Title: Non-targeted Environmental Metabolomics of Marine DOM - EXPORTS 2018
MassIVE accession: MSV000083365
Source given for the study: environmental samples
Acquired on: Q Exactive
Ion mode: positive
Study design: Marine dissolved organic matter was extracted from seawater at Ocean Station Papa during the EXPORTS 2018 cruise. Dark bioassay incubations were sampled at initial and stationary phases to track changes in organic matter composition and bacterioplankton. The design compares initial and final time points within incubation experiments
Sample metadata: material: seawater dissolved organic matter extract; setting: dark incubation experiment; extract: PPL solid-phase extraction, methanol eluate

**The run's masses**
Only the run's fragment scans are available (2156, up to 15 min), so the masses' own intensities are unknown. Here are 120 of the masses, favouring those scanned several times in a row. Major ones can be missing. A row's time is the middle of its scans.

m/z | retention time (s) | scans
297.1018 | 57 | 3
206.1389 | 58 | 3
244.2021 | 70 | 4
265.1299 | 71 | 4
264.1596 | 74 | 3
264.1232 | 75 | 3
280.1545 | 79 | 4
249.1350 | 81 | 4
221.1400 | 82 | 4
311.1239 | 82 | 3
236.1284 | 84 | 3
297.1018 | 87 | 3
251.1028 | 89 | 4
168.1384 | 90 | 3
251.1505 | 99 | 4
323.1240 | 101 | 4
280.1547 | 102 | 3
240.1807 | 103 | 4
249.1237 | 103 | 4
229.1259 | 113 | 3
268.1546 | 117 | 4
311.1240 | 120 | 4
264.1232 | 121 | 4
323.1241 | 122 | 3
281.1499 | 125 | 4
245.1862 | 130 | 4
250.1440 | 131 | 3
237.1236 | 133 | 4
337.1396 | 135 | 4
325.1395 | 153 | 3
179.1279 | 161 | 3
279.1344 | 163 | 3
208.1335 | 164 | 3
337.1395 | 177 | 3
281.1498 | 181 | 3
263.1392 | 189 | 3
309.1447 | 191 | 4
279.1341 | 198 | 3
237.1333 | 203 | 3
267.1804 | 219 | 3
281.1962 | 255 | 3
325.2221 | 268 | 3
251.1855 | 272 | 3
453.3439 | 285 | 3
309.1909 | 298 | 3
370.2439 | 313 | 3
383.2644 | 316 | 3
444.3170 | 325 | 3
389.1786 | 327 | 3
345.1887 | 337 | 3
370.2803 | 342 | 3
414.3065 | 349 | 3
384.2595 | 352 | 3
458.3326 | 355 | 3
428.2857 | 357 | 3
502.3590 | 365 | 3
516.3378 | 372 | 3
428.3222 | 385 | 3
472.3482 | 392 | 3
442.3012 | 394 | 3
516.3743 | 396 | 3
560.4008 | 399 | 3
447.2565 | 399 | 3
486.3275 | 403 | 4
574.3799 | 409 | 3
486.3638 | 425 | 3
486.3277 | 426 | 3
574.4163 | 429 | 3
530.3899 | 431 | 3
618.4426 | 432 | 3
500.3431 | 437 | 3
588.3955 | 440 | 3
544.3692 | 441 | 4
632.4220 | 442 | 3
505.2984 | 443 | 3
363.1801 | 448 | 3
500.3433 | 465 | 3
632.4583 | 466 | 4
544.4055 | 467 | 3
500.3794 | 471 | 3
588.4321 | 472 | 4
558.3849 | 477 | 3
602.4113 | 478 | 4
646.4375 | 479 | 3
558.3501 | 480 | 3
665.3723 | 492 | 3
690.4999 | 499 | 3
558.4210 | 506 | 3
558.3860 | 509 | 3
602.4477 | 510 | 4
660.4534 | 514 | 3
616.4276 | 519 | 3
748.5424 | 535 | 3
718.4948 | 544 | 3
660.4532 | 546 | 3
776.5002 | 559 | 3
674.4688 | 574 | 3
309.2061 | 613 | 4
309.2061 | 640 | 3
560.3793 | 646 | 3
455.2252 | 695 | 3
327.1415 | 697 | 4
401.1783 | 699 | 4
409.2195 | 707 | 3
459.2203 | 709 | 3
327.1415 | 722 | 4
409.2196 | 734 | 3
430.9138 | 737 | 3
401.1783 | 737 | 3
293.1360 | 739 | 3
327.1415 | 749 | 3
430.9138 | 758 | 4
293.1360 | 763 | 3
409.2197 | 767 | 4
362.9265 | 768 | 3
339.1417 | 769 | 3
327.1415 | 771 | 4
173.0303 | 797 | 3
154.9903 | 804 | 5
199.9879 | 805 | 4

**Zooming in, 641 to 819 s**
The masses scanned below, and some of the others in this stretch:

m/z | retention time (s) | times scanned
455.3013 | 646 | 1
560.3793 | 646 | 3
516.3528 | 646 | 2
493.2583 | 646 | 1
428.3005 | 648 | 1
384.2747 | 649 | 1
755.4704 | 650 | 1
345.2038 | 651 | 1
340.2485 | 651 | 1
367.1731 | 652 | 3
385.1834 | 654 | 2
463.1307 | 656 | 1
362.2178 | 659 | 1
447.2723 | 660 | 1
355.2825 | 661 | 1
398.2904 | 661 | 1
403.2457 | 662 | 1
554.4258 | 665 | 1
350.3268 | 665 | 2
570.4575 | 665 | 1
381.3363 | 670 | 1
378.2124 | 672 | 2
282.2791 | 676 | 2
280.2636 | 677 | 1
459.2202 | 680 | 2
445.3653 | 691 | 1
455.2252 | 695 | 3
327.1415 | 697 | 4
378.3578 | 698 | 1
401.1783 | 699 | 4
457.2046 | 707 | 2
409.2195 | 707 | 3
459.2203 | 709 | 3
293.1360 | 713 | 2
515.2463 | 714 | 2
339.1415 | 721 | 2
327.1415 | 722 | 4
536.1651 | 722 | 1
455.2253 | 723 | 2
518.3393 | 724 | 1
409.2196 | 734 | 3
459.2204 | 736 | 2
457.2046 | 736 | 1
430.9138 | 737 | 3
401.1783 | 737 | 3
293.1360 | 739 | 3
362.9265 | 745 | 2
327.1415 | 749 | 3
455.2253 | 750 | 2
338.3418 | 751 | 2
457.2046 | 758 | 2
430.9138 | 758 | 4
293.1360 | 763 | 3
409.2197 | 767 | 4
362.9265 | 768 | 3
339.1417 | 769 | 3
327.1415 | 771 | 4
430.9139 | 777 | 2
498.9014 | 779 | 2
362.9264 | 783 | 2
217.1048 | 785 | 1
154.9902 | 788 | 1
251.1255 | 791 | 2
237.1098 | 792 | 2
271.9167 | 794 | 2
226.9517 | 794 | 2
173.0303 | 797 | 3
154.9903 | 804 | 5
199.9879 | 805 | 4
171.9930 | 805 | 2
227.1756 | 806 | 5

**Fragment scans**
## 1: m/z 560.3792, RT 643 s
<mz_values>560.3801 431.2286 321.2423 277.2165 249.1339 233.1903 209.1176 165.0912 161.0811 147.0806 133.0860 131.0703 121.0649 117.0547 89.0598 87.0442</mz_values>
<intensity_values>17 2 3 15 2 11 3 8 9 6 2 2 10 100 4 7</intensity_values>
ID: Likely formula C29H50O9 ([M+NH4]+, ion C29H54NO9+).
Peak assignments: 560.3801 C29H54NO9+ precursor; 277.2165 C18H29O2+; 233.1903 C16H25O+; 165.0912 C10H13O2+; 161.0811 C7H13O4+; 147.0806 C10H11O+; 121.0649 C8H9O+; 117.0547 C5H9O3+; 87.0442 C4H7O2+
Possible structures for C29H50O9 [M+NH4]+ (probability): 0.22 COC(=O)COCCOCCOCCOCCOCCOCCOc1ccc(C(C)(C)CC(C)(C)C)cc1 (in silico); 0.04 CCCCCCCCc1ccc(OCCOCCOCCOCCOCCOCCOCC(=O)OC)cc1; 0.74 none of these

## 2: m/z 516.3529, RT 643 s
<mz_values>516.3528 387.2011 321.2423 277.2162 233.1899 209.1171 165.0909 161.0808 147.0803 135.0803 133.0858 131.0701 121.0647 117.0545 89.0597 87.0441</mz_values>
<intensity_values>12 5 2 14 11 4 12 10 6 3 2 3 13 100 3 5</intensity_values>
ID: Likely formula C27H46O8 ([M+NH4]+, ion C27H50NO8+). Class: Benzene and substituted derivatives.
Peak assignments: 516.3528 C27H50NO8+ precursor; 387.2011 C19H31O8+; 277.2162 C18H29O2+; 233.1899 C16H25O+; 209.1171 C12H17O3+; 165.0909 C10H13O2+; 161.0808 C7H13O4+; 147.0803 C10H11O+; 121.0647 C8H9O+; 117.0545 C5H9O3+; 87.0441 C4H7O2+
Possible structures for C27H46O8 [M+NH4]+ (probability): 0.23 COC(=O)COCCOCCOCCOCCOCCOc1ccc(C(C)(C)CC(C)(C)C)cc1 (in silico); 0.77 none of these

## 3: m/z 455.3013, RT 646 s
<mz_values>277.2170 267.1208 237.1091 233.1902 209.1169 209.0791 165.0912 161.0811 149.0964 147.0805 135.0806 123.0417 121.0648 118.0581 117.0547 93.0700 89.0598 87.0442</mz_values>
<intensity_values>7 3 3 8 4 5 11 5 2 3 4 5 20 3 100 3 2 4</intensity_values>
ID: Tentative composition C25H43O7+. Another ion of the same compound would help confirm this.
Peak assignments: 277.2170 C18H29O2+; 233.1902 C16H25O+; 165.0912 C10H13O2+; 161.0811 C7H13O4+; 121.0648 C8H9O+; 117.0547 C5H9O3+

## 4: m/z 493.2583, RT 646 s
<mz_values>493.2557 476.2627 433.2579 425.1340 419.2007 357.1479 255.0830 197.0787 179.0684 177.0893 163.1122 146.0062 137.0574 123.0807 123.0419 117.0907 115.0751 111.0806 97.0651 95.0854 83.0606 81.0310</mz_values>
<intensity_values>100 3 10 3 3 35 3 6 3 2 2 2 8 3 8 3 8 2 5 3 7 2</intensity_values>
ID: Tentative composition C25H42KO7+. Another ion of the same compound would help confirm this.

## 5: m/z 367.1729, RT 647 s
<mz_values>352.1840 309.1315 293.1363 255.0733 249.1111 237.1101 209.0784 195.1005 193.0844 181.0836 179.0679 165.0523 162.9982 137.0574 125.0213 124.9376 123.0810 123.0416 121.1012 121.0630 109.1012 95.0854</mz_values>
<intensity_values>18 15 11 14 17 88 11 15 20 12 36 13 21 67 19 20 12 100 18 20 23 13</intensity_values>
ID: Likely formula C17H28O7 ([M+Na]+, ion C17H28NaO7+).
Peak assignments: 309.1315 C14H22NaO6+ (C3H6O lost); 293.1363 C14H22NaO5+ (C3H6O2 lost); 237.1101 C11H18NaO4+; 209.0784 C9H14NaO4+; 193.0844 C9H14NaO3+; 181.0836 C8H14NaO3+; 179.0679 C8H12NaO3+; 165.0523 C7H10NaO3+; 137.0574 C6H10NaO2+; 125.0213 C4H6NaO3+; 123.0810 C8H11O+; 123.0416 C5H8NaO2+; 121.1012 C9H13+; 121.0630 C6H10NaO+; 109.1012 C8H13+; 95.0854 C7H11+

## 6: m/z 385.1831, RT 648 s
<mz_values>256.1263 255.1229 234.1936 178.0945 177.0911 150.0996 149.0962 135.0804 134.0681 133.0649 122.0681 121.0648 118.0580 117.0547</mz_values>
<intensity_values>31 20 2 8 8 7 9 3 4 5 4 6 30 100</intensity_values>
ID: Likely formula C17H30O8 ([M+Na]+, ion C17H30NaO8+). This scan alone may not settle the call.
Peak assignments: 255.1229 C13H19O5+; 177.0911 C11H13O2+; 149.0962 C10H13O+; 133.0649 C9H9O+; 121.0648 C8H9O+; 117.0547 C5H9O3+

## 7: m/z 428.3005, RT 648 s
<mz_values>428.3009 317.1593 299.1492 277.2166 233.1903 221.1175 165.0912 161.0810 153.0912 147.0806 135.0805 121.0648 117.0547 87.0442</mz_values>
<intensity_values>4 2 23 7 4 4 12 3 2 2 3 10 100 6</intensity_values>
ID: The ion is C23H42NO6+.
Peak assignments: 428.3009 C23H42NO6+ precursor; 299.1492 C15H23O6+; 277.2166 C18H29O2+; 233.1903 C16H25O+; 221.1175 C13H17O3+; 165.0912 C10H13O2+; 121.0648 C8H9O+; 117.0547 C5H9O3+; 87.0442 C4H7O2+

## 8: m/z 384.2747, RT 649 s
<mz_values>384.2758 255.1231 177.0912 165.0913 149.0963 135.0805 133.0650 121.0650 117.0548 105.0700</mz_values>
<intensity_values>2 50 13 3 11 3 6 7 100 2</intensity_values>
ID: The ion is C21H38NO5+. Class: Benzene and substituted derivatives.
Peak assignments: 384.2758 C21H38NO5+ precursor; 255.1231 C13H19O5+; 177.0912 C11H13O2+; 149.0963 C10H13O+; 133.0650 C9H9O+; 121.0650 C8H9O+; 117.0548 C5H9O3+

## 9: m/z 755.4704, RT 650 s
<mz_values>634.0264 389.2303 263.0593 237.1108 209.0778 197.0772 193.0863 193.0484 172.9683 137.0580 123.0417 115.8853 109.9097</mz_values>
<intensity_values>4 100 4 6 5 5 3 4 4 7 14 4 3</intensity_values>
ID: Tentative composition C42H68NaO10+.
Peak assignments: 389.2303 C21H34NaO5+; 237.1108 C11H18NaO4+; 209.0778 C9H14NaO4+; 137.0580 C6H10NaO2+; 123.0417 C5H8NaO2+

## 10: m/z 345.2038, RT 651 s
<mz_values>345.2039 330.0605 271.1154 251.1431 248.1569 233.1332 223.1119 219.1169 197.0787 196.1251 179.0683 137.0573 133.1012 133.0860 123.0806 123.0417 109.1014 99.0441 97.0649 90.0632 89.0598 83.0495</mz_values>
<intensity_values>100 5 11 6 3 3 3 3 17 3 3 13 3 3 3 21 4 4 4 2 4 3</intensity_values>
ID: The ion is C19H30NaO4+. Another ion of the same compound would help confirm this.
Peak assignments: 345.2039 C19H30NaO4+ precursor; 197.0787 C8H14NaO4+; 179.0683 C8H12NaO3+; 137.0573 C6H10NaO2+; 133.1012 C10H13+; 123.0806 C8H11O+; 123.0417 C5H8NaO2+; 109.1014 C8H13+; 99.0441 C5H7O2+; 97.0649 C6H9O+; 83.0495 C5H7O+

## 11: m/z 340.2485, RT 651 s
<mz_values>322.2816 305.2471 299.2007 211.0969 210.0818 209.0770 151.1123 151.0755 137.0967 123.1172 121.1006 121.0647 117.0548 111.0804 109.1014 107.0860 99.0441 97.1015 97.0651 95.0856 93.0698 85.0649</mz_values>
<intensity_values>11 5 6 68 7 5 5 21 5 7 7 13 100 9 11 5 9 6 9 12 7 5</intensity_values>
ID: The ion is C19H34NO4+.
Peak assignments: 211.0969 C11H15O4+; 151.1123 C10H15O+; 151.0755 C9H11O2+; 137.0967 C9H13O+; 123.1172 C9H15+; 121.1006 C9H13+; 121.0647 C8H9O+; 117.0548 C5H9O3+; 111.0804 C7H11O+; 109.1014 C8H13+; 107.0860 C8H11+; 99.0441 C5H7O2+; 97.1015 C7H13+; 97.0651 C6H9O+; 95.0856 C7H11+; 93.0698 C7H9+; 85.0649 C5H9O+

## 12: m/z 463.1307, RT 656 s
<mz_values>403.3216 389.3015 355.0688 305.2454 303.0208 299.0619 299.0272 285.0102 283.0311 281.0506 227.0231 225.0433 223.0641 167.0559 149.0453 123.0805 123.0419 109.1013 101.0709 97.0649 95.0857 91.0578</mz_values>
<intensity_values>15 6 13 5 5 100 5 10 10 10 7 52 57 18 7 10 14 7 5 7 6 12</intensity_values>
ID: Reads as siloxane background ion.

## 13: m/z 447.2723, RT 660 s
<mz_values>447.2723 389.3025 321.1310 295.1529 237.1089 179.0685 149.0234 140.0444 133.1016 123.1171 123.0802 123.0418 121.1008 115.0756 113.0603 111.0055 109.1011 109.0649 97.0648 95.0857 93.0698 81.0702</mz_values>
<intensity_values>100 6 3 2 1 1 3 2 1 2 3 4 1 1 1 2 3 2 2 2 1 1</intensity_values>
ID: Tentative composition C24H40NaO6+.
Peak assignments: 447.2723 C24H40NaO6+ precursor; 321.1310 C15H22NaO6+; 295.1529 C14H24NaO5+; 237.1089 C11H18NaO4+; 179.0685 C8H12NaO3+; 149.0234 C8H5O3+; 133.1016 C10H13+; 123.1171 C9H15+; 123.0802 C8H11O+; 123.0418 C5H8NaO2+; 121.1008 C9H13+; 115.0756 C6H11O2+; 113.0603 C6H9O2+; 111.0055 C3H4NaO3+; 109.1011 C8H13+; 109.0649 C7H9O+; 97.0648 C6H9O+; 95.0857 C7H11+; 93.0698 C7H9+; 81.0702 C6H9+

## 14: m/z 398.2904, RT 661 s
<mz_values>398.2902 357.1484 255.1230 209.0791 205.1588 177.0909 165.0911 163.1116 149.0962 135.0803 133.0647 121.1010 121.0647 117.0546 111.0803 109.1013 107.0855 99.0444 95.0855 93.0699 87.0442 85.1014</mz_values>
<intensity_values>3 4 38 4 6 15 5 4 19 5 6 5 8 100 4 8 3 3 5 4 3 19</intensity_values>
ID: The ion is C22H40NO5+.
Peak assignments: 398.2902 C22H40NO5+ precursor; 255.1230 C13H19O5+; 205.1588 C14H21O+; 177.0909 C11H13O2+; 165.0911 C10H13O2+; 149.0962 C10H13O+; 135.0803 C9H11O+; 133.0647 C9H9O+; 121.1010 C9H13+; 121.0647 C8H9O+; 117.0546 C5H9O3+; 109.1013 C8H13+; 95.0855 C7H11+; 85.1014 C6H13+

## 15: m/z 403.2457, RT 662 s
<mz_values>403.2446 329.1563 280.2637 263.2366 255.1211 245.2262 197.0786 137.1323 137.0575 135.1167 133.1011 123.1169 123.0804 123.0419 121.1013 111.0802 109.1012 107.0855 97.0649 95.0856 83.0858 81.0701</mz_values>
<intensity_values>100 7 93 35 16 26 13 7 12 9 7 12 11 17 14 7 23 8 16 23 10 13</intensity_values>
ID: Tentative composition C22H36NaO5+.
Peak assignments: 403.2446 C22H36NaO5+ precursor; 263.2366 C18H31O+; 255.1211 C11H20NaO5+; 245.2262 C18H29+; 197.0786 C8H14NaO4+; 137.1323 C10H17+; 137.0575 C6H10NaO2+; 135.1167 C10H15+; 133.1011 C10H13+; 123.1169 C9H15+; 123.0804 C8H11O+; 123.0419 C5H8NaO2+; 121.1013 C9H13+; 111.0802 C7H11O+; 109.1012 C8H13+; 107.0855 C8H11+; 97.0649 C6H9O+; 95.0856 C7H11+; 83.0858 C6H11+; 81.0701 C6H9+

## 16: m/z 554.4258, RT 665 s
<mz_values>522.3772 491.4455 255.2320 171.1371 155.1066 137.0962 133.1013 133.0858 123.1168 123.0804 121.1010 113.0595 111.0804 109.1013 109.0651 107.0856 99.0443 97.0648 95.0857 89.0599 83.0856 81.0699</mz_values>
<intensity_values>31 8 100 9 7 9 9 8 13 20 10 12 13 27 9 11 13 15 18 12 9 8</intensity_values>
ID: [M+NH4]+ of C28H56O9; a weak lead is CCCCCCCCCCCCCC(=O)OCCOCCOCCOCCOCCOCCOCCO or something close to it.
Peak assignments: 255.2320 C16H31O2+; 171.1371 C10H19O2+; 155.1066 C9H15O2+; 137.0962 C9H13O+; 133.1013 C10H13+; 133.0858 C6H13O3+; 123.1168 C9H15+; 123.0804 C8H11O+; 121.1010 C9H13+; 113.0595 C6H9O2+; 111.0804 C7H11O+; 109.1013 C8H13+; 109.0651 C7H9O+; 107.0856 C8H11+; 99.0443 C5H7O2+; 97.0648 C6H9O+; 95.0857 C7H11+; 89.0599 C4H9O2+; 83.0856 C6H11+; 81.0699 C6H9+

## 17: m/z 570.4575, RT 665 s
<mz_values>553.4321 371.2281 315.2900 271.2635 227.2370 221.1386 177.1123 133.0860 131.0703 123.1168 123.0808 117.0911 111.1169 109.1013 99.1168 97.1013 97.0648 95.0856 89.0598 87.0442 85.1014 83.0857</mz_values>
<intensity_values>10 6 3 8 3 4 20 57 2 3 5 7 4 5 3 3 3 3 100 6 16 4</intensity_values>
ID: Level 3: related to the [M+NH4]+ ion of Polidocanol, CCCCCCCCCCCCOCCOCCOCCOCCOCCOCCOCCOCCOCCO, with -CH2O (-30.0106 Da). Likely C29H60O9, observed as [M+NH4]+. Treat the relationship as a lead only.
Peak assignments: 553.4321 C29H61O9+ (NH3 lost); 371.2281 C16H35O9+; 271.2635 C17H35O2+; 227.2370 C15H31O+; 221.1386 C10H21O5+; 177.1123 C8H17O4+; 133.0860 C6H13O3+; 131.0703 C6H11O3+; 117.0911 C6H13O2+; 111.1169 C8H15+; 99.1168 C7H15+; 97.1013 C7H13+; 89.0598 C4H9O2+; 87.0442 C4H7O2+; 85.1014 C6H13+; 83.0857 C6H11+

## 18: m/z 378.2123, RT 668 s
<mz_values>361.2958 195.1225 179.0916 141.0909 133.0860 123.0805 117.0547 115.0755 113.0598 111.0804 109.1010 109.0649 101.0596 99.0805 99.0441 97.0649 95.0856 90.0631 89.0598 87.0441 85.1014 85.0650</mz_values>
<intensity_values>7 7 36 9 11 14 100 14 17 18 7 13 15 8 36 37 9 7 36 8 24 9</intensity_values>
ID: Likely formula C17H28O8 ([M+NH4]+, ion C17H32NO8+).
Peak assignments: 195.1225 C8H19O5+; 179.0916 C7H15O5+; 141.0909 C8H13O2+; 133.0860 C6H13O3+; 123.0805 C8H11O+; 117.0547 C5H9O3+; 115.0755 C6H11O2+; 113.0598 C6H9O2+; 111.0804 C7H11O+; 109.1010 C8H13+; 109.0649 C7H9O+; 101.0596 C5H9O2+; 99.0805 C6H11O+; 99.0441 C5H7O2+; 97.0649 C6H9O+; 95.0856 C7H11+; 89.0598 C4H9O2+; 87.0441 C4H7O2+; 85.1014 C6H13+; 85.0650 C5H9O+

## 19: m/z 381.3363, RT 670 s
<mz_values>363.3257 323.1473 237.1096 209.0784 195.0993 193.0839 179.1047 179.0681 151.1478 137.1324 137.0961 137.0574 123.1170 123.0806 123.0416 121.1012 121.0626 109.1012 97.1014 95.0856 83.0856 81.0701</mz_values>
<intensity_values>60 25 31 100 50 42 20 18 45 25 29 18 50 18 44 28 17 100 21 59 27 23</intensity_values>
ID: The ion is C24H45O3+.
Peak assignments: 363.3257 C24H43O2+ (H2O lost); 151.1478 C11H19+; 137.1324 C10H17+; 137.0961 C9H13O+; 123.1170 C9H15+; 123.0806 C8H11O+; 121.1012 C9H13+; 109.1012 C8H13+; 97.1014 C7H13+; 95.0856 C7H11+; 83.0856 C6H11+; 81.0701 C6H9+

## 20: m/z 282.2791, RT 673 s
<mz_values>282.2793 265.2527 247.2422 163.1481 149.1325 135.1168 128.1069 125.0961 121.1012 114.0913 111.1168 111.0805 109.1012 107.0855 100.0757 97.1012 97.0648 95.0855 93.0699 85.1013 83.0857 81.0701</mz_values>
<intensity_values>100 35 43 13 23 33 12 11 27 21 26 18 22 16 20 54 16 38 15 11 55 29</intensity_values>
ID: The ion is C18H36NO+.
Peak assignments: 282.2793 C18H36NO+ precursor; 265.2527 C18H33O+ (NH3 lost); 247.2422 C18H31+ (H2O + NH3 lost); 149.1325 C11H17+; 135.1168 C10H15+; 128.1069 C7H14NO+; 125.0961 C8H13O+; 121.1012 C9H13+; 114.0913 C6H12NO+; 111.1168 C8H15+; 111.0805 C7H11O+; 109.1012 C8H13+; 107.0855 C8H11+; 100.0757 C5H10NO+; 97.1012 C7H13+; 97.0648 C6H9O+; 95.0855 C7H11+; 93.0699 C7H9+; 85.1013 C6H13+; 83.0857 C6H11+; 81.0701 C6H9+

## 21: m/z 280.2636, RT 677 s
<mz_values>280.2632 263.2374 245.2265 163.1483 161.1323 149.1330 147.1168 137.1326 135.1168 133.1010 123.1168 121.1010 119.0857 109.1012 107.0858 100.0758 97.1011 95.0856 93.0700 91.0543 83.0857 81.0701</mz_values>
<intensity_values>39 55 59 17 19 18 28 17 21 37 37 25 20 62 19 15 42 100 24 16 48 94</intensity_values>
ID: Probably FA 18:2 amide, C18H33NO, as [M+H]+.
Peak assignments: 280.2632 C18H34NO+ precursor; 263.2374 C18H31O+ (NH3 lost); 245.2265 C18H29+ (H2O + NH3 lost); 163.1483 C12H19+; 149.1330 C11H17+; 147.1168 C11H15+; 137.1326 C10H17+; 135.1168 C10H15+; 133.1010 C10H13+; 123.1168 C9H15+; 121.1010 C9H13+; 119.0857 C9H11+; 109.1012 C8H13+; 107.0858 C8H11+; 100.0758 C5H10NO+; 97.1011 C7H13+; 95.0856 C7H11+; 93.0700 C7H9+; 91.0543 C7H7+; 83.0857 C6H11+; 81.0701 C6H9+

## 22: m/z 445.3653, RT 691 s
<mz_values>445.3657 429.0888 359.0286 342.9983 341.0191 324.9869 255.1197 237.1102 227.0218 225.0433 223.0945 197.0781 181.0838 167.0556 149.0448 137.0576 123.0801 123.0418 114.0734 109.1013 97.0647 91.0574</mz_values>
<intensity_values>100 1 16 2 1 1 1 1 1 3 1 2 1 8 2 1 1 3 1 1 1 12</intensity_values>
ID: Reads as siloxane background ion.

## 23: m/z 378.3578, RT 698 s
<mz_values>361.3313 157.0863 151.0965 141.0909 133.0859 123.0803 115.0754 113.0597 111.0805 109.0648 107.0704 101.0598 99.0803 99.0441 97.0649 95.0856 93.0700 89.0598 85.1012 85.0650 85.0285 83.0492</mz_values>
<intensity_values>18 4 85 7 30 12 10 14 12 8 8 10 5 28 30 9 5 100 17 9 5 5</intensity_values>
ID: [M+NH4]+ of C21H44O4; a weak lead is 2-[2-(2-pentadecoxyethoxy)ethoxy]ethanol, CCCCCCCCCCCCCCCOCCOCCOCCO or something close to it. Class: Organooxygen compounds.
Peak assignments: 361.3313 C21H45O4+ (NH3 lost); 151.0965 C6H15O4+; 141.0909 C8H13O2+; 123.0803 C8H11O+; 115.0754 C6H11O2+; 113.0597 C6H9O2+; 111.0805 C7H11O+; 109.0648 C7H9O+; 107.0704 C4H11O3+; 101.0598 C5H9O2+; 99.0803 C6H11O+; 99.0441 C5H7O2+; 97.0649 C6H9O+; 95.0856 C7H11+; 93.0700 C7H9+; 85.1012 C6H13+; 85.0650 C5H9O+; 85.0285 C4H5O2+; 83.0492 C5H7O+
Possible structures for C21H44O4 [M+NH4]+ (probability): 0.16 2-[2-(2-pentadecoxyethoxy)ethoxy]ethanol, CCCCCCCCCCCCCCCOCCOCCOCCO; 0.84 none of these

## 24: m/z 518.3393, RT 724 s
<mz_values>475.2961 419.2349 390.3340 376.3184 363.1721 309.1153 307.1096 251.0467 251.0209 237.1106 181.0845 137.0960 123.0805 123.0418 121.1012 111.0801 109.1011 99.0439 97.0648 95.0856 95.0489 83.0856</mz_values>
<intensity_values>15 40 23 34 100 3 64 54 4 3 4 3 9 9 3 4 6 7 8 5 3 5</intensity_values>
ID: Tentative composition C30H49NO4P+.
Peak assignments: 475.2961 C28H44O4P+ (C2H5N lost); 419.2349 C24H36O4P+ (C6H13N lost); 363.1721 C20H28O4P+; 307.1096 C16H20O4P+; 251.0467 C12H12O4P+; 123.0805 C8H11O+; 109.1011 C8H13+; 97.0648 C6H9O+; 95.0856 C7H11+; 83.0856 C6H11+

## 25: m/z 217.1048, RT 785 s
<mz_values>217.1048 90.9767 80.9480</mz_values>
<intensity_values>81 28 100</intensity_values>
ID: Reads as inorganic or metal-containing ion.

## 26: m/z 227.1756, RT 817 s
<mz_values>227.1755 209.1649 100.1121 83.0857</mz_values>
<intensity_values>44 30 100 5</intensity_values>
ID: Likely formula C12H22N2O2 ([M+H]+, ion C12H23N2O2+).
Peak assignments: 227.1755 C12H23N2O2+ precursor; 209.1649 C12H21N2O+ (H2O lost); 100.1121 C6H14N+; 83.0857 C6H11+
Possible structures for C12H22N2O2 [M+H]+ (probability): 0.38 1,8-diazacyclotetradecane-2,7-dione, O=C1CCCCC(=O)NCCCCCCN1; 0.62 none of these

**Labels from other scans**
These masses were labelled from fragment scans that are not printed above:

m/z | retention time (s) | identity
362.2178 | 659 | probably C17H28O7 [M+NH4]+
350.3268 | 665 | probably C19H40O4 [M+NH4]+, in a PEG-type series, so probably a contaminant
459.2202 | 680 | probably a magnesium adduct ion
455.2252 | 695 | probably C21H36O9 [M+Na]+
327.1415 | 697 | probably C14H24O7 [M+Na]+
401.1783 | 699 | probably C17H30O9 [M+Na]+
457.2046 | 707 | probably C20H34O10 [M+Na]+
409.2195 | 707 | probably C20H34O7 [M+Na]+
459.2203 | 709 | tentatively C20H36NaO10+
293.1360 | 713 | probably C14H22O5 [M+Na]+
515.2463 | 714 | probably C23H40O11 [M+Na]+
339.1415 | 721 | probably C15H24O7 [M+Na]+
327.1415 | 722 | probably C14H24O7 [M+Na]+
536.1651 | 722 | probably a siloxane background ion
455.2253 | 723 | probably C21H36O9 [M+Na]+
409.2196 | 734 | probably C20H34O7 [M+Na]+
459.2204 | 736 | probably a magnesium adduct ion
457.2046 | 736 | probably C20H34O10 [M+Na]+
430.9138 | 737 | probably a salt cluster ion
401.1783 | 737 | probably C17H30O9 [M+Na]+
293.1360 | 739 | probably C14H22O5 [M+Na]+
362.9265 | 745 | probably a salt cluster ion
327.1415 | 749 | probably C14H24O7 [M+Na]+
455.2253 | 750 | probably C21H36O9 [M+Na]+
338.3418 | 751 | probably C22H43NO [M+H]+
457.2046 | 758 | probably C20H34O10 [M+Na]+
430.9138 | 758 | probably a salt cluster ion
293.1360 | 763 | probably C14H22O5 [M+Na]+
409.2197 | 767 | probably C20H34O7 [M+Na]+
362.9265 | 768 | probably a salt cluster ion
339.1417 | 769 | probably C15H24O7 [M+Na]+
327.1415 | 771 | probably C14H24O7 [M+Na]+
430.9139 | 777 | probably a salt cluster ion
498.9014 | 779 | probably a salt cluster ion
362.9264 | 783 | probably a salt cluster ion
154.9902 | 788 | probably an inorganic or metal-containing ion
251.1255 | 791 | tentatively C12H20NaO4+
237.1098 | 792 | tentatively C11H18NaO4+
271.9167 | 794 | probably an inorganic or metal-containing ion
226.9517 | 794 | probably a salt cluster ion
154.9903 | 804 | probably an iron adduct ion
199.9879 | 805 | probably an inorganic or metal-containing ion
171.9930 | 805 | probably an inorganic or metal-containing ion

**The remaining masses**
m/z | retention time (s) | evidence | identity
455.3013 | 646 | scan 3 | tentatively C25H43O7+
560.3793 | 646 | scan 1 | probably C29H50O9 [M+NH4]+, in a PEG-type series, so probably a contaminant
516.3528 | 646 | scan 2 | probably C27H46O8 [M+NH4]+, in a PEG-type series, so probably a contaminant
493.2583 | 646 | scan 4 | tentatively C25H42KO7+
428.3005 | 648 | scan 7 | C23H42NO6+, in a PEG-type series, so probably a contaminant
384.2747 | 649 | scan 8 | C21H38NO5+, in a PEG-type series, so probably a contaminant
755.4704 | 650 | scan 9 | tentatively C42H68NaO10+
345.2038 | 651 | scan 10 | probably C19H30NaO4+
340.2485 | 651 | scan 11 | C19H34NO4+, in a PEG-type series, so probably a contaminant
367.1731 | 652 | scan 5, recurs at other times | probably C17H28O7 [M+Na]+ (perhaps background, or a peak's tail)
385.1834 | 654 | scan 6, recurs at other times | probably C17H30O8 [M+Na]+ (perhaps background, or a peak's tail)
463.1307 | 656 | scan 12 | probably a siloxane background ion
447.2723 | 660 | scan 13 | tentatively C24H40NaO6+
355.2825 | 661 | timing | probably [M+Na]+ of the molecule that gives 350.3268 (C19H40O4), in a PEG-type series, so probably a contaminant
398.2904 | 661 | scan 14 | C22H40NO5+
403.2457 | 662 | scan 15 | tentatively C22H36NaO5+
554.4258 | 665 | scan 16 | tentatively CCCCCCCCCCCCCC(=O)OCCOCCOCCOCCOCCOCCOCCO or an isomer, C28H56O9 [M+NH4]+, usually a lab contaminant
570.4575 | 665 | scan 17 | probably C29H60O9 [M+NH4]+, in a PEG-type series, so probably a contaminant
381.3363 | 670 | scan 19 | C24H45O3+
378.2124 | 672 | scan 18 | probably C17H28O8 [M+NH4]+
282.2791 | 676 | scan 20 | C18H36NO+
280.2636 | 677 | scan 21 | likely FA 18:2 amide, C18H33NO [M+H]+
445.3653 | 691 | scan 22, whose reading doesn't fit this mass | unlabelled
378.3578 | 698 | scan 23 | tentatively 2-[2-(2-pentadecoxyethoxy)ethoxy]ethanol or an isomer, C21H44O4 [M+NH4]+, usually a lab contaminant
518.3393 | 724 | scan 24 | tentatively C30H49NO4P+
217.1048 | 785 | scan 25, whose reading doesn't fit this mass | unlabelled
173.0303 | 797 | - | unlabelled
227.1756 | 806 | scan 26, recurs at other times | probably C12H22N2O2 [M+H]+ (perhaps background, or a peak's tail)

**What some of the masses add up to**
- At 665 s, 2 masses probably come from one molecule, C19H40O4, in a PEG-type series, so probably a contaminant: 350.3268 [M+NH4]+ and 355.2825 [M+Na]+.